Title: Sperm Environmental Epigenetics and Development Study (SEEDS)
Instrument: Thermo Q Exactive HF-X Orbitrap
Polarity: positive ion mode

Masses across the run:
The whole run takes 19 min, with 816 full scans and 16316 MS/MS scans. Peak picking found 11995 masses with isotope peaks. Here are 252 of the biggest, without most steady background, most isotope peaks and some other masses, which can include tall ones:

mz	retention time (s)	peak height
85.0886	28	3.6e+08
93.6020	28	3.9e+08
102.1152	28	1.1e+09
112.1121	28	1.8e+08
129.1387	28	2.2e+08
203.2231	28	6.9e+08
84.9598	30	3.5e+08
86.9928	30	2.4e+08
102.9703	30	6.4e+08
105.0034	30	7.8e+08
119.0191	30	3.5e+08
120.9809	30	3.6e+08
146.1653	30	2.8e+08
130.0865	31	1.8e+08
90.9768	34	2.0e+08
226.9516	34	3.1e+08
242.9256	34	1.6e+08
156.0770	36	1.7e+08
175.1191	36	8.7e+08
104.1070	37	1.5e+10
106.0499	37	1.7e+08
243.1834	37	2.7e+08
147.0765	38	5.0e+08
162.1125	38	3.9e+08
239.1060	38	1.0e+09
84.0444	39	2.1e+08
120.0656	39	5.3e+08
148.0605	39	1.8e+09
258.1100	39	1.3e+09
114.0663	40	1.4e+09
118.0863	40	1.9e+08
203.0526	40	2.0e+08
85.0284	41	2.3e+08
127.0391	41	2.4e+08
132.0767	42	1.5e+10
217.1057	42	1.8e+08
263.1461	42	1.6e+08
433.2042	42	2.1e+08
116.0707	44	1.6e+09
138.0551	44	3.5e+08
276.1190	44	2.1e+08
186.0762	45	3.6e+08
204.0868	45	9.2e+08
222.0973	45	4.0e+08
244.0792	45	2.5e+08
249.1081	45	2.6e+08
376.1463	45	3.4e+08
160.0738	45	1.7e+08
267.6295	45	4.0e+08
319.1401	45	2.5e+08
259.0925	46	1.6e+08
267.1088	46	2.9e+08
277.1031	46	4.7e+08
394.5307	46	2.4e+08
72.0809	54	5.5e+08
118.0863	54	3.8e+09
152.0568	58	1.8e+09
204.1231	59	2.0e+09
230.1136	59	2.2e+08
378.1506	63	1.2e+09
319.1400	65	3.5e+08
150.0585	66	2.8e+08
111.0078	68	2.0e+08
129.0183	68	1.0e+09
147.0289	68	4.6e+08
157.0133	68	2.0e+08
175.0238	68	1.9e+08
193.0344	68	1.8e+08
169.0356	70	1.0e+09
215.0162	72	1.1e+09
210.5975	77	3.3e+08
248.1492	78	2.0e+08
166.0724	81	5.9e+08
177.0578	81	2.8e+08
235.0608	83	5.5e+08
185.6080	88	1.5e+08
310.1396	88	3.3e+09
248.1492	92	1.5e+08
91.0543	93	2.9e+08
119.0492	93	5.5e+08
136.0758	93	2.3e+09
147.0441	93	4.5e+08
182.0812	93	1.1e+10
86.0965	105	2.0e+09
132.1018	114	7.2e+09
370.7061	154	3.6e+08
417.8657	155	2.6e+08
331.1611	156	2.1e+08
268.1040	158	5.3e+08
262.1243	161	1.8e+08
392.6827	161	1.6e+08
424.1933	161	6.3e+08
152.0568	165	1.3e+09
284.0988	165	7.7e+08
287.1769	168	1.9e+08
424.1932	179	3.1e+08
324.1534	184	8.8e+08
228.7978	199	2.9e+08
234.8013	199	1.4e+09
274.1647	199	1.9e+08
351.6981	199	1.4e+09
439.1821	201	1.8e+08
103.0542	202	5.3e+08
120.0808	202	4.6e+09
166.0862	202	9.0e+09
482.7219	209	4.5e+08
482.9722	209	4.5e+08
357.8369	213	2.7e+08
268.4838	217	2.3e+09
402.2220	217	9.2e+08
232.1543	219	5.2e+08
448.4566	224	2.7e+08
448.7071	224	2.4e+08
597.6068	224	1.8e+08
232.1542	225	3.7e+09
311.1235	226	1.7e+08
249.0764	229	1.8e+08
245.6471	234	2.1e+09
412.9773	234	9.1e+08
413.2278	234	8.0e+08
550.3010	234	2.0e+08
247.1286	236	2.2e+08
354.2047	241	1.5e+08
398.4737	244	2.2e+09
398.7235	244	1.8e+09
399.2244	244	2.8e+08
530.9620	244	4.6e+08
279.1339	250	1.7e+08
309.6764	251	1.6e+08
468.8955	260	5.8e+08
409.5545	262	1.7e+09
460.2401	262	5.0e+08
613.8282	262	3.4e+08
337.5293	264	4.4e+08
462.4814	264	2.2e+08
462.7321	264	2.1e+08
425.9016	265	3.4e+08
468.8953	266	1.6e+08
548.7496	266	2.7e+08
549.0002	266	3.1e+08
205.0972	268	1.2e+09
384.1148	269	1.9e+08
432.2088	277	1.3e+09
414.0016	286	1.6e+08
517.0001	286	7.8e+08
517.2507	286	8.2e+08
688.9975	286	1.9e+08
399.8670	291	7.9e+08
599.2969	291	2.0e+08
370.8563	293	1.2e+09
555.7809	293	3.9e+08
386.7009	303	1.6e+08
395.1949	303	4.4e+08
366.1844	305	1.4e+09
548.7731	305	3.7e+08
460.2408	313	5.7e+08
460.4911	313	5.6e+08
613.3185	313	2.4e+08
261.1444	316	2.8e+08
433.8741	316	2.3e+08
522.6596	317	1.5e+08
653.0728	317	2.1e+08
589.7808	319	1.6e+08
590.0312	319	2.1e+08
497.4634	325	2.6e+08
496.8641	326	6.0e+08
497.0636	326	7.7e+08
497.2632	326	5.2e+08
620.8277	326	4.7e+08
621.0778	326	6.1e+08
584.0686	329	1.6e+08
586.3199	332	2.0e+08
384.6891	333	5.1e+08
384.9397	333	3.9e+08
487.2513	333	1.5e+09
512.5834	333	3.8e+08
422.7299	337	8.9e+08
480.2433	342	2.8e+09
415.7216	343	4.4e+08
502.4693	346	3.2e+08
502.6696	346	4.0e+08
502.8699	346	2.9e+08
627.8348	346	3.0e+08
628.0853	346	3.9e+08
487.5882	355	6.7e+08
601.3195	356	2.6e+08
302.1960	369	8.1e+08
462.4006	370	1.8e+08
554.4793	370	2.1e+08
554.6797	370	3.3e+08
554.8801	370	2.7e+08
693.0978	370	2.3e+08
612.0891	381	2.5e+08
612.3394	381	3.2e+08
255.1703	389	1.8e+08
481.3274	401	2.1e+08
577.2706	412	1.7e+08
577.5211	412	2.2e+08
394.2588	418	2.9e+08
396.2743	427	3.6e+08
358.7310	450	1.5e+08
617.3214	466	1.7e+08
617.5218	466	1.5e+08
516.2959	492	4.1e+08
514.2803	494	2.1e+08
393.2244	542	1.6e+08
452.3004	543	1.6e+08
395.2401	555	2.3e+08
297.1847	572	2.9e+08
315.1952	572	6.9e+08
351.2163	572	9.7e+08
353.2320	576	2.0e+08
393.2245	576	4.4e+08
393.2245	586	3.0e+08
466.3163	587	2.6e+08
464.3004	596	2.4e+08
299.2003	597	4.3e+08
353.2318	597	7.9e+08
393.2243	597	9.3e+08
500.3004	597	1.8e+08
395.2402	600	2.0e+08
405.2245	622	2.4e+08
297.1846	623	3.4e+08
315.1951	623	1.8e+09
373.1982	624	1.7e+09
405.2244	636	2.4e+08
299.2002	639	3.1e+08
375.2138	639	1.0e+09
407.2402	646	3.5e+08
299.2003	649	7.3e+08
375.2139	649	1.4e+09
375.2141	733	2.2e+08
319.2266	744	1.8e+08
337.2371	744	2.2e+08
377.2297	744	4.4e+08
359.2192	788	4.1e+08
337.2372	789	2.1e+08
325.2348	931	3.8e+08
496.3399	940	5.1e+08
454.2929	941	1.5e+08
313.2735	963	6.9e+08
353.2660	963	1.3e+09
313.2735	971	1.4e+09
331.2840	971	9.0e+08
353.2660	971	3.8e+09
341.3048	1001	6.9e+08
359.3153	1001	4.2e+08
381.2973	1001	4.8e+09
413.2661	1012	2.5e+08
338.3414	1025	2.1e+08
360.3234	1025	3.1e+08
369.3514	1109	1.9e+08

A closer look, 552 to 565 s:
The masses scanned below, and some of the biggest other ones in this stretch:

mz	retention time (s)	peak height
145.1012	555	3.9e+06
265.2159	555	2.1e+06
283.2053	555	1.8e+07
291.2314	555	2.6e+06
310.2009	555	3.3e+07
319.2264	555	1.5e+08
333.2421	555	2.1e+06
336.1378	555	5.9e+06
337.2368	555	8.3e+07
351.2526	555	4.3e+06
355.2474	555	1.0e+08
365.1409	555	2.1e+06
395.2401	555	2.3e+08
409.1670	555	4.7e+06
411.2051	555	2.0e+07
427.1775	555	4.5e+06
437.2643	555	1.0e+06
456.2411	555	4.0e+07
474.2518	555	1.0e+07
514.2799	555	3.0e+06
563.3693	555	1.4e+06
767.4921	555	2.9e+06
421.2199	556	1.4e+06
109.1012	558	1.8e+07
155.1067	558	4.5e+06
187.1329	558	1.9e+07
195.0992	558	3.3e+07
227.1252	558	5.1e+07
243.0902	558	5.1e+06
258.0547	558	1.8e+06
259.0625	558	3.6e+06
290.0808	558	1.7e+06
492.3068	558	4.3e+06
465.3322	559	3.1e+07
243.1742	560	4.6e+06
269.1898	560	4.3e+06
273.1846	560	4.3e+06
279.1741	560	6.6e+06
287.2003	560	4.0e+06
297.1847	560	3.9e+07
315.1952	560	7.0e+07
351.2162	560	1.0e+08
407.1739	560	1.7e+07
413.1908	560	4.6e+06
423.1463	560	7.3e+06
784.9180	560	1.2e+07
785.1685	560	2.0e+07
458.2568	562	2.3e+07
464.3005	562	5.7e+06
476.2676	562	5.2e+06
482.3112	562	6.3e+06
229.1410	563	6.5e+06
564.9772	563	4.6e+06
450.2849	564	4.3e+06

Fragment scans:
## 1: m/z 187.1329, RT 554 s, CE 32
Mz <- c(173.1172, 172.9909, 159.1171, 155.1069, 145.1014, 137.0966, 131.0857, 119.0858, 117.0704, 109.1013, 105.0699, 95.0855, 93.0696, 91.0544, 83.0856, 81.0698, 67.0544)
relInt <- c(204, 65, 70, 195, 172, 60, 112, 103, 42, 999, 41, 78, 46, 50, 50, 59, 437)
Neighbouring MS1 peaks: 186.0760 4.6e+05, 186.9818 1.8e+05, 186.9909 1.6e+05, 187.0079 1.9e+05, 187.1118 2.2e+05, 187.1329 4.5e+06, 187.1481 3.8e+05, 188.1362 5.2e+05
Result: Likely formula C10H18O3 ([M+H]+, ion C10H19O3+). Estimated probability 0.97.
Peak assignments:
- 67.0544: C5H7+
- 81.0698: C6H9+
- 83.0856: C6H11+
- 91.0544: C7H7+
- 93.0696: C7H9+
- 95.0855: C7H11+
- 105.0699: C8H9+
- 109.1013: C8H13+
- 117.0704: C9H9+
- 119.0858: C9H11+
- 137.0966: C9H13O+
- 155.1069: C9H15O2+
- 173.1172: C9H17O3+
Candidates for C10H18O3 [M+H]+, with the chance of each:
- Methyl 9-oxononanoate, COC(=O)CCCCCCCC=O 0.31
- not listed 0.69

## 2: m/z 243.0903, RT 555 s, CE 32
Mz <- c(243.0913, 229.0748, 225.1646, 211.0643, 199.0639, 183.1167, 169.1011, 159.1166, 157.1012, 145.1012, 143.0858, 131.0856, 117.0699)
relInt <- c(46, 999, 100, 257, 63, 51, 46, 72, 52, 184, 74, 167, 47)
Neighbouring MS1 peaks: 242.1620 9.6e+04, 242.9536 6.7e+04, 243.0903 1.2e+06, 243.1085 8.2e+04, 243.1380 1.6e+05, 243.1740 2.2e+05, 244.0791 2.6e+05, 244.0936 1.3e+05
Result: Reads as metal adduct ion. A better scan would help confirm this. Estimated probability 0.87.

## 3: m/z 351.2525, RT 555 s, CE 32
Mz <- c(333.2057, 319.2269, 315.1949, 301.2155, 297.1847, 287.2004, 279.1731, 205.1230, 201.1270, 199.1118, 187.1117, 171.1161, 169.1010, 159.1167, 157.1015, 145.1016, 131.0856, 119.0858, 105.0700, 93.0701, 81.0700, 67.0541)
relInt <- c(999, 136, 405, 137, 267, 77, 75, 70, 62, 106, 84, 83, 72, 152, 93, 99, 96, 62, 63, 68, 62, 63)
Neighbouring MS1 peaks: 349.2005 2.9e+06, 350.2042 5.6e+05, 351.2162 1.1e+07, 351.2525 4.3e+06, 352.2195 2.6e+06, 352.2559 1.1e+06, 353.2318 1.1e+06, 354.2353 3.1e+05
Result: Best ion formula, uncertain: C21H35O4+. Some main peaks are unassigned, so the spectrum may be mixed. The spectrum may be mixed.

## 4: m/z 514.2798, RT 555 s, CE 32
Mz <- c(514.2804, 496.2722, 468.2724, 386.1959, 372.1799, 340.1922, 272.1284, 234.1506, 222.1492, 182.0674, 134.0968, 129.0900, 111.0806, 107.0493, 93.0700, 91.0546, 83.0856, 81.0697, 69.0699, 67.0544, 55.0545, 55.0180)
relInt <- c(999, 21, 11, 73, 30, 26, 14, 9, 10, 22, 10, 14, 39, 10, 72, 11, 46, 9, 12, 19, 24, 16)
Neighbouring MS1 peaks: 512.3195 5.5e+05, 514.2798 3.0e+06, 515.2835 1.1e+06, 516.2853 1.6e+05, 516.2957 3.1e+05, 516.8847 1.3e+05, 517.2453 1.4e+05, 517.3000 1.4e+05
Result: Likely formula C29H39NO7 ([M+H]+, ion C29H40NO7+). Estimated probability 0.77.
Peak assignments:
- 55.0180: C3H3O+
- 55.0545: C4H7+
- 67.0544: C5H7+
- 69.0699: C5H9+
- 81.0697: C6H9+
- 83.0856: C6H11+
- 91.0546: C7H7+
- 93.0700: C7H9+
- 107.0493: C7H7O+
- 111.0806: C7H11O+
- 134.0968: C9H12N+
- 222.1492: C13H20NO2+
- 272.1284: C16H18NO3+
- 340.1922: C21H26NO3+
- 372.1799: C21H26NO5+
- 386.1959: C22H28NO5+
- 514.2804: C29H40NO7+ (precursor)

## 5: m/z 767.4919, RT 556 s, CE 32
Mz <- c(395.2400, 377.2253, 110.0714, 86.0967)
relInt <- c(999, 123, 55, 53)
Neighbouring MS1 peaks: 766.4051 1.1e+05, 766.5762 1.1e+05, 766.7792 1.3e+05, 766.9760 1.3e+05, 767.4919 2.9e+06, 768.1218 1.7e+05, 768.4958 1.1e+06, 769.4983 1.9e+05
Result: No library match. No formula scored well. Small ions: 110.0714 C5H8N3+, 86.0967 C5H12N+.

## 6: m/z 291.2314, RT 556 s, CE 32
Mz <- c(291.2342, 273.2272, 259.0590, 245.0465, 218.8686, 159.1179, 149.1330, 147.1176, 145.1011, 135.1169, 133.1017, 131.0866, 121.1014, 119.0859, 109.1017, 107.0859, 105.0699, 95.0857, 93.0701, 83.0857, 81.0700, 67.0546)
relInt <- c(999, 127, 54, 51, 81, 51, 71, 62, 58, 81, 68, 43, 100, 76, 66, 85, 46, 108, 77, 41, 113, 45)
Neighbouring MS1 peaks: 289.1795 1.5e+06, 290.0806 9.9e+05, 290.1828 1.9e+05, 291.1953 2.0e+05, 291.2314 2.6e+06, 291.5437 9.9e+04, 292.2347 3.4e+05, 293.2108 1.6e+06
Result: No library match. No formula scored well. Small ions: 149.1330 C11H17+, 147.1176 C11H15+, 145.1011 C11H13+, 135.1169 C10H15+, 133.1017 C10H13+, 121.1014 C9H13+, 119.0859 C9H11+, 109.1017 C8H13+, 107.0859 C8H11+, 105.0699 C8H9+, 95.0857 C7H11+, 93.0701 C7H9+, 83.0857 C6H11+, 81.0700 C6H9+, 67.0546 C5H7+.

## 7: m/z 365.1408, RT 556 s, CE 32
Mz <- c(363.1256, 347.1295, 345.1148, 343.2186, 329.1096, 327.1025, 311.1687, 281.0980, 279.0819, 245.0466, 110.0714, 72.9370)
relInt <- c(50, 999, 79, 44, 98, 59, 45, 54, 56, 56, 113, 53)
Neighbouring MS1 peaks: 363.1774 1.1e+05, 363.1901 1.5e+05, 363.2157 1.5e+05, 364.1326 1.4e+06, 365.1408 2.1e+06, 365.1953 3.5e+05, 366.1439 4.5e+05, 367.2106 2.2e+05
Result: Reads as iron adduct ion (FeC18H29O4+). Estimated probability 0.67.

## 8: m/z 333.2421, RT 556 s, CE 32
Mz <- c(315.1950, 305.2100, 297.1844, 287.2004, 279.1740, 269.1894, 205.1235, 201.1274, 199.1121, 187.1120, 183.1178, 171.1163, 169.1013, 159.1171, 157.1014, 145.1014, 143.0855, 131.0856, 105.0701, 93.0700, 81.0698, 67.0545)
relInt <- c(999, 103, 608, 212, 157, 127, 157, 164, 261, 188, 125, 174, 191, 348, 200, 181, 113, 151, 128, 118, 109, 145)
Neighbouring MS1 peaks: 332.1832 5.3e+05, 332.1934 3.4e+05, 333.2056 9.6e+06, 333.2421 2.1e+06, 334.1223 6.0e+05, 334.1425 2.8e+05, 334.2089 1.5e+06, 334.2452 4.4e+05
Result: Best ion formula, uncertain: C21H33O3+. Estimated probability 0.63. The spectrum may be mixed.
Peak assignments:
- 67.0545: C5H7+
- 81.0698: C6H9+
- 93.0700: C7H9+
- 105.0701: C8H9+
- 131.0856: C10H11+
- 143.0855: C11H11+
- 145.1014: C11H13+
- 157.1014: C12H13+
- 159.1171: C12H15+
- 169.1013: C13H13+
- 171.1163: C13H15+
- 183.1178: C14H15+
- 187.1120: C13H15O+
- 201.1274: C14H17O+
- 269.1894: C19H25O+
- 287.2004: C19H27O2+

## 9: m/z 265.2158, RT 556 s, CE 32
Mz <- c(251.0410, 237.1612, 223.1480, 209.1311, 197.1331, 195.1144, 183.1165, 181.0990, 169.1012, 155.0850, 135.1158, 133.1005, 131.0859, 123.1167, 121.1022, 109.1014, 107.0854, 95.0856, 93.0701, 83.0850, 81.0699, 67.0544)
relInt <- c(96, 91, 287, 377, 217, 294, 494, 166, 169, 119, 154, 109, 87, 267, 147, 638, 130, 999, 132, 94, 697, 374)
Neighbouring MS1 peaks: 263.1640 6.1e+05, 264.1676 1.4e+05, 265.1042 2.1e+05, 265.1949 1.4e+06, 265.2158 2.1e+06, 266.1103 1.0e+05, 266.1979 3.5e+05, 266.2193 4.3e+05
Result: Ion formula C17H29O2+; adduct and structure open. Estimated probability 1.00.
Peak assignments:
- 67.0544: C5H7+
- 81.0699: C6H9+
- 83.0850: C6H11+
- 93.0701: C7H9+
- 95.0856: C7H11+
- 107.0854: C8H11+
- 109.1014: C8H13+
- 121.1022: C9H13+
- 123.1167: C9H15+
- 131.0859: C10H11+
- 133.1005: C10H13+

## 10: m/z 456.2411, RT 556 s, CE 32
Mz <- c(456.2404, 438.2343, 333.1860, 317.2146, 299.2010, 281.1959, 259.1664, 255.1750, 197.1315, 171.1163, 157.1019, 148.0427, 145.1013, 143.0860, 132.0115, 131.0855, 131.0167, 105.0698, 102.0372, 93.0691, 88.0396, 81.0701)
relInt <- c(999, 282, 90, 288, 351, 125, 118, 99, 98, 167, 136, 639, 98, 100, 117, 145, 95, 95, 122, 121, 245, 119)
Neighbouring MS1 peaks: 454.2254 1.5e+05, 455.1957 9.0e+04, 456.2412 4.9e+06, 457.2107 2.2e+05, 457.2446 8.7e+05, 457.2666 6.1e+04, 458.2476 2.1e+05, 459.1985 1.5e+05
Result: Ion formula C23H38NO6S+; adduct and structure open. Estimated probability 0.99.
Peak assignments:
- 81.0701: C6H9+
- 88.0396: C3H6NO2+
- 93.0691: C7H9+
- 102.0372: C4H8NS+
- 105.0698: C8H9+
- 131.0167: C5H7O2S+
- 131.0855: C10H11+
- 132.0115: C4H6NO2S+
- 143.0860: C11H11+
- 145.1013: C11H13+
- 148.0427: C5H10NO2S+
- 157.1019: C12H13+
- 171.1163: C13H15+
- 255.1750: C18H23O+
- 281.1959: C13H29O6+
- 299.2010: C20H27O2+
- 317.2146: C17H33O3S+
- 456.2404: C23H38NO6S+ (precursor)

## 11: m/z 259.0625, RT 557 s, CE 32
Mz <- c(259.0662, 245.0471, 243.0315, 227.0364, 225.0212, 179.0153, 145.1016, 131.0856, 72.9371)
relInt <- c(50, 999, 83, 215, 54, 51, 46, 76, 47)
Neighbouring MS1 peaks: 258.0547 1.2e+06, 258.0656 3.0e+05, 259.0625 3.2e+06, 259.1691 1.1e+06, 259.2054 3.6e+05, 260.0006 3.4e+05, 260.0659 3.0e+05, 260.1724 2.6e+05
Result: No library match. Candidate ion formulas, none certain: C10H12N4NaOS+, score 0.19. Precursor loses CH4O to 227.0364. Small ions: 131.0856 C10H11+.

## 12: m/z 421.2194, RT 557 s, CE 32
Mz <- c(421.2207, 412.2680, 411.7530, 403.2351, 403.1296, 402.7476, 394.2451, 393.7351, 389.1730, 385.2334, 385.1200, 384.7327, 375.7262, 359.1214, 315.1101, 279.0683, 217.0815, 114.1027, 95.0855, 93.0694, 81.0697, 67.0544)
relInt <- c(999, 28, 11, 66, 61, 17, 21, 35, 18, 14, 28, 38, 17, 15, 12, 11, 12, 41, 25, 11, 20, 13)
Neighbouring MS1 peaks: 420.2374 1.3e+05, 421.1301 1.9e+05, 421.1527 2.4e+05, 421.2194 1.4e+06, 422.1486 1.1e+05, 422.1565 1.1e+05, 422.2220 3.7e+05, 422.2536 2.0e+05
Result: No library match. No formula scored well. Small ions: 114.1027 C5H12N3+, 95.0855 C7H11+, 93.0694 C7H9+, 81.0697 C6H9+, 67.0544 C5H7+.

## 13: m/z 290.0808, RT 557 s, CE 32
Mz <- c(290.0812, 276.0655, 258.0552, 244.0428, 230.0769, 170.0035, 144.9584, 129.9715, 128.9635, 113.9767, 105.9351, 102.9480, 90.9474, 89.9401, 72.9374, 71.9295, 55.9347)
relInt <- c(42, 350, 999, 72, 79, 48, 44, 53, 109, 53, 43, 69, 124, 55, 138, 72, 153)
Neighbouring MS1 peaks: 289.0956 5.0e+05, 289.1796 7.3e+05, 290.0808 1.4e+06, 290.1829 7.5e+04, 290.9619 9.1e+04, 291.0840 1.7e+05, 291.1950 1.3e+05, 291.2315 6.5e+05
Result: Reads as iron adduct ion (FeC11H22O5+). Estimated probability 0.92.

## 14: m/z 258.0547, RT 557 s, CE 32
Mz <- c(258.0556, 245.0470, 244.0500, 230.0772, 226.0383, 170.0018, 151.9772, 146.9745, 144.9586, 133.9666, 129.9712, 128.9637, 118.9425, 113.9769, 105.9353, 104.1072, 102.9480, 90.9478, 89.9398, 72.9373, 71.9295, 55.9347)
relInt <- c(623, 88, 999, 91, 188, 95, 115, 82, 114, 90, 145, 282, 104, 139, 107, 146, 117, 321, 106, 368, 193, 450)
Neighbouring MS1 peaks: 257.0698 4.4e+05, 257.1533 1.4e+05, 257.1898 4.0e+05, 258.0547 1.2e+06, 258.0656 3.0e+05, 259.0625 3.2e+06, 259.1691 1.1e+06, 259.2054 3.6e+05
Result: Reads as inorganic or metal-containing ion. Estimated probability 0.80.

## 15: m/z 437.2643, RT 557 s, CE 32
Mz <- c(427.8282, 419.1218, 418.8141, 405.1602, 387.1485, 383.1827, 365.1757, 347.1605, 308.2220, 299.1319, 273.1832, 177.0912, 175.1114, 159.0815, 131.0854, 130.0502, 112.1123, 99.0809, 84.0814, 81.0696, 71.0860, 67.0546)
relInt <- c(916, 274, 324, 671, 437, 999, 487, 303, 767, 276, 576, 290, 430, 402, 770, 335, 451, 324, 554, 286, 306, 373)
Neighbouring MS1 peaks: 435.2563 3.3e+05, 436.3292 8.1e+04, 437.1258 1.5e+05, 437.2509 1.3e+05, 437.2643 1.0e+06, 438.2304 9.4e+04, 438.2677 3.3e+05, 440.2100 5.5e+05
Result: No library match. No formula scored well. Precursor loses C5H7NO3 to 308.2220. Small ions: 131.0854 C10H11+, 130.0502 C5H8NO3+, 112.1123 C7H14N+, 99.0809 C6H11O+, 84.0814 C5H10N+, 81.0696 C6H9+, 71.0860 C5H11+, 67.0546 C5H7+.

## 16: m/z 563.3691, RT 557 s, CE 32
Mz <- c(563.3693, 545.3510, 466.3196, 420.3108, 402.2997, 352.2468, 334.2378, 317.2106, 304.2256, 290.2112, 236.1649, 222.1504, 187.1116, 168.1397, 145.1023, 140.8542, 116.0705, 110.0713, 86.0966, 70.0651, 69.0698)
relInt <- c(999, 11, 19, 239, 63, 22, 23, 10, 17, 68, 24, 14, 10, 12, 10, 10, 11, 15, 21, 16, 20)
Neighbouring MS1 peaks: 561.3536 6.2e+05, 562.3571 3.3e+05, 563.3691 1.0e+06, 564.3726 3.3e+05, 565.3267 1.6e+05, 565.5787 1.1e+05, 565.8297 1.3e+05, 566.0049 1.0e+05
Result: Best ion formula, uncertain: C31H51N2O7+. Estimated probability 0.81.
Peak assignments:
- 69.0698: C5H9+
- 70.0651: C4H8N+
- 86.0966: C5H12N+
- 116.0705: C5H10NO2+
- 187.1116: C13H15O+
- 236.1649: C14H22NO2+
- 290.2112: C18H28NO2+
- 317.2106: C20H29O3+
- 334.2378: C20H32NO3+
- 402.2997: C25H40NO3+
- 420.3108: C25H42NO4+
- 563.3693: C31H51N2O7+ (precursor)

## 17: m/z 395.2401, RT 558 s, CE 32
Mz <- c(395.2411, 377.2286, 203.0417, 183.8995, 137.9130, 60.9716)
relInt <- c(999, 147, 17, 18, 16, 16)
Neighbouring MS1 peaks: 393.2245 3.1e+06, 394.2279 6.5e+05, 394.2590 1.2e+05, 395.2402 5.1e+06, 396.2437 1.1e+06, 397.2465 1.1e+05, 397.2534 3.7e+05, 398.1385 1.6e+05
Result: Best ion formula, uncertain: C20H36NaO6+.

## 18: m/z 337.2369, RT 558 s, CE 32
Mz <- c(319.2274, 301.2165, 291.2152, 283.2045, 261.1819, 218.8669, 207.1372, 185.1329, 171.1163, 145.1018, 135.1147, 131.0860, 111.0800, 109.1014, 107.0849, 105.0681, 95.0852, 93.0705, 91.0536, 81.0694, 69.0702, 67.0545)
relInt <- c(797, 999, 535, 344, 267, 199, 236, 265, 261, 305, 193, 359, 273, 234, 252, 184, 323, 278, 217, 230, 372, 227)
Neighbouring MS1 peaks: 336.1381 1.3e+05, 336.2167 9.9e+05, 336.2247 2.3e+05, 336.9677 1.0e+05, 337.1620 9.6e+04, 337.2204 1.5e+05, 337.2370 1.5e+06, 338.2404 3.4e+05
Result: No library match. No formula scored well. Precursor loses H2O to 319.2274, 2 H2O to 301.2165, 3 H2O to 283.2045. Small ions: 145.1018 C11H13+, 131.0860 C10H11+, 109.1014 C8H13+, 95.0852 C7H11+, 93.0705 C7H9+, 81.0694 C6H9+, 69.0702 C5H9+, 67.0545 C5H7+.

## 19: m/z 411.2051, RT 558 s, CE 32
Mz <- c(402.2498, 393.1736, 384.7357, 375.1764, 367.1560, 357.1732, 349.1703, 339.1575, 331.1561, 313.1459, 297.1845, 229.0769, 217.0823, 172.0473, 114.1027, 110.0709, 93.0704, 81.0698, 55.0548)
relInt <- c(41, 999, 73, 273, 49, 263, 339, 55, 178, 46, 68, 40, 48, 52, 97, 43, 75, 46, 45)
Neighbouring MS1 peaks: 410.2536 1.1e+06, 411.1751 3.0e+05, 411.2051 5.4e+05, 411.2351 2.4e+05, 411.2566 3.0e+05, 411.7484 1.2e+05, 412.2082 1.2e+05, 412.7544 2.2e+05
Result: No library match. No formula scored well. Small ions: 114.1027 C5H12N3+, 93.0704 C7H9+. The spectrum may be mixed.

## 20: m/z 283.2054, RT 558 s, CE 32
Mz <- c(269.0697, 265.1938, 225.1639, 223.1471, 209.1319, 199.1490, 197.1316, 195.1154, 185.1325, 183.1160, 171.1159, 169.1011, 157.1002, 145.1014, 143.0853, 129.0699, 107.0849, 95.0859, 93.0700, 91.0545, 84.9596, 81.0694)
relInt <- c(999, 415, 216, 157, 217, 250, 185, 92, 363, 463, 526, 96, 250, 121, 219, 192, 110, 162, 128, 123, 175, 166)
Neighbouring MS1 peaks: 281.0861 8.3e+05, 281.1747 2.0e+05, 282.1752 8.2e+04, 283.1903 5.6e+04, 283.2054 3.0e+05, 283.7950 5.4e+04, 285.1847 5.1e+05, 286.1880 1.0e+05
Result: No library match. No formula scored well. Small ions: 169.1011 C13H13+, 145.1014 C11H13+, 143.0853 C11H11+, 129.0699 C10H9+, 95.0859 C7H11+, 93.0700 C7H9+, 91.0545 C7H7+, 81.0694 C6H9+.

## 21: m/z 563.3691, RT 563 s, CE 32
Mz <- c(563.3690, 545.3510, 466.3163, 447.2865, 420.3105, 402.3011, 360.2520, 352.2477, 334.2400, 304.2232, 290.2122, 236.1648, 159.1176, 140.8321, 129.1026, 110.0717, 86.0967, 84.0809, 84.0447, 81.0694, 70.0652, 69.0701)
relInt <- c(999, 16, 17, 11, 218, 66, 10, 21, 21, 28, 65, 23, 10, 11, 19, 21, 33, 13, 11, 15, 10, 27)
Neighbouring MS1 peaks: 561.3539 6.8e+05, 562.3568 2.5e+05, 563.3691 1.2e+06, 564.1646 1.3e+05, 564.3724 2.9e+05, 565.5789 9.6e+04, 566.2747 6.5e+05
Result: Best ion formula, uncertain: C31H51N2O7+. Estimated probability 0.81.
Peak assignments:
- 69.0701: C5H9+
- 70.0652: C4H8N+
- 81.0694: C6H9+
- 84.0447: C4H6NO+
- 84.0809: C5H10N+
- 86.0967: C5H12N+
- 129.1026: C6H13N2O+
- 159.1176: C12H15+
- 236.1648: C14H22NO2+
- 290.2122: C18H28NO2+
- 352.2477: C20H34NO4+
- 402.3011: C25H40NO3+
- 420.3105: C25H42NO4+
- 447.2865: C25H39N2O5+
- 466.3163: C26H44NO6+
- 563.3690: C31H51N2O7+ (precursor)

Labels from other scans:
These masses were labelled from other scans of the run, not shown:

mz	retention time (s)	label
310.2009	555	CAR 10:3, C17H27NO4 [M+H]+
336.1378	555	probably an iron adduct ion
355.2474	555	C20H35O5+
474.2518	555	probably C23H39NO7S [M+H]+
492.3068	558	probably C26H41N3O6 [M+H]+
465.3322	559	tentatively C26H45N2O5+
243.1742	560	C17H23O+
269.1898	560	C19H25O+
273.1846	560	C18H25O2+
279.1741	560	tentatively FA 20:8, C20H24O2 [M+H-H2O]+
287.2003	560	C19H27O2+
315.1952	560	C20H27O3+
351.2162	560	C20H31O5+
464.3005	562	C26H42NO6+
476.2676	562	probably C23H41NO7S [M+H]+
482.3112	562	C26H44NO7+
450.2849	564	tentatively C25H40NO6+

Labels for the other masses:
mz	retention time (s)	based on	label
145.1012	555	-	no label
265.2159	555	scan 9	C17H29O2+
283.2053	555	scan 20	no label
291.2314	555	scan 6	no label
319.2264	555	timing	probably [M+H-2H2O]+ of the molecule that gives 355.2474 (C20H34O5)
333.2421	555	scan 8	tentatively C21H33O3+ (the spectrum may be mixed)
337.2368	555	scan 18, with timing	probably [M+H-H2O]+ of the molecule that gives 355.2474 (C20H34O5)
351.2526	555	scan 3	tentatively C21H35O4+ (the spectrum may be mixed)
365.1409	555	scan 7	probably an iron adduct ion
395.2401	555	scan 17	tentatively C20H36NaO6+
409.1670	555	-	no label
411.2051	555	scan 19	no label
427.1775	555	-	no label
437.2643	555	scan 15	no label
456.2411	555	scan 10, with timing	probably [M+H-H2O]+ of the molecule that gives 474.2518 (C23H39NO7S)
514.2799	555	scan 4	probably C29H39NO7 [M+H]+
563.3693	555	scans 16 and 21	tentatively C31H51N2O7+
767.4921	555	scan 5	no label
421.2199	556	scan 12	no label
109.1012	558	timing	probably an in-source fragment of the molecule that gives 187.1329 (C10H18O3)
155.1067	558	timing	probably an in-source fragment of the molecule that gives 187.1329 (C10H18O3)
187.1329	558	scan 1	probably C10H18O3 [M+H]+
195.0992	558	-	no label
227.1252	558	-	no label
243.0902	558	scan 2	probably a metal adduct ion
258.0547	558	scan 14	probably an inorganic or metal-containing ion
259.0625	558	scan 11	no label
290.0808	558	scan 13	probably an iron adduct ion
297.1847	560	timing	probably [M+H]+ of the molecule that gives 279.1741 (tentatively FA 20:8)
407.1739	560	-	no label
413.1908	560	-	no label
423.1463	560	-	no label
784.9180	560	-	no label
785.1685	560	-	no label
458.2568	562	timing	probably [M+H-H2O]+ of the molecule that gives 476.2676 (C23H41NO7S)
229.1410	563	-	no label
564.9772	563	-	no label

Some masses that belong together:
- At 555 s, 2 masses probably come from one molecule, C23H39NO7S: 474.2518 [M+H]+ and 456.2411 [M+H-H2O]+.
- At 555 s, 3 masses probably come from one molecule, C20H34O5: 355.2474 [M+H]+, 337.2368 [M+H-H2O]+ and 319.2264 [M+H-2H2O]+.
- At 558 s, 3 masses probably come from one molecule, C10H18O3: 187.1329 [M+H]+, 109.1012 fragment and 155.1067 fragment.
- At 560 s, 2 masses probably come from one molecule, tentatively FA 20:8 (C20H24O2): 279.1741 [M+H-H2O]+ and 297.1847 [M+H]+.
- At 562 s, 2 masses probably come from one molecule, C23H41NO7S: 476.2676 [M+H]+ and 458.2568 [M+H-H2O]+.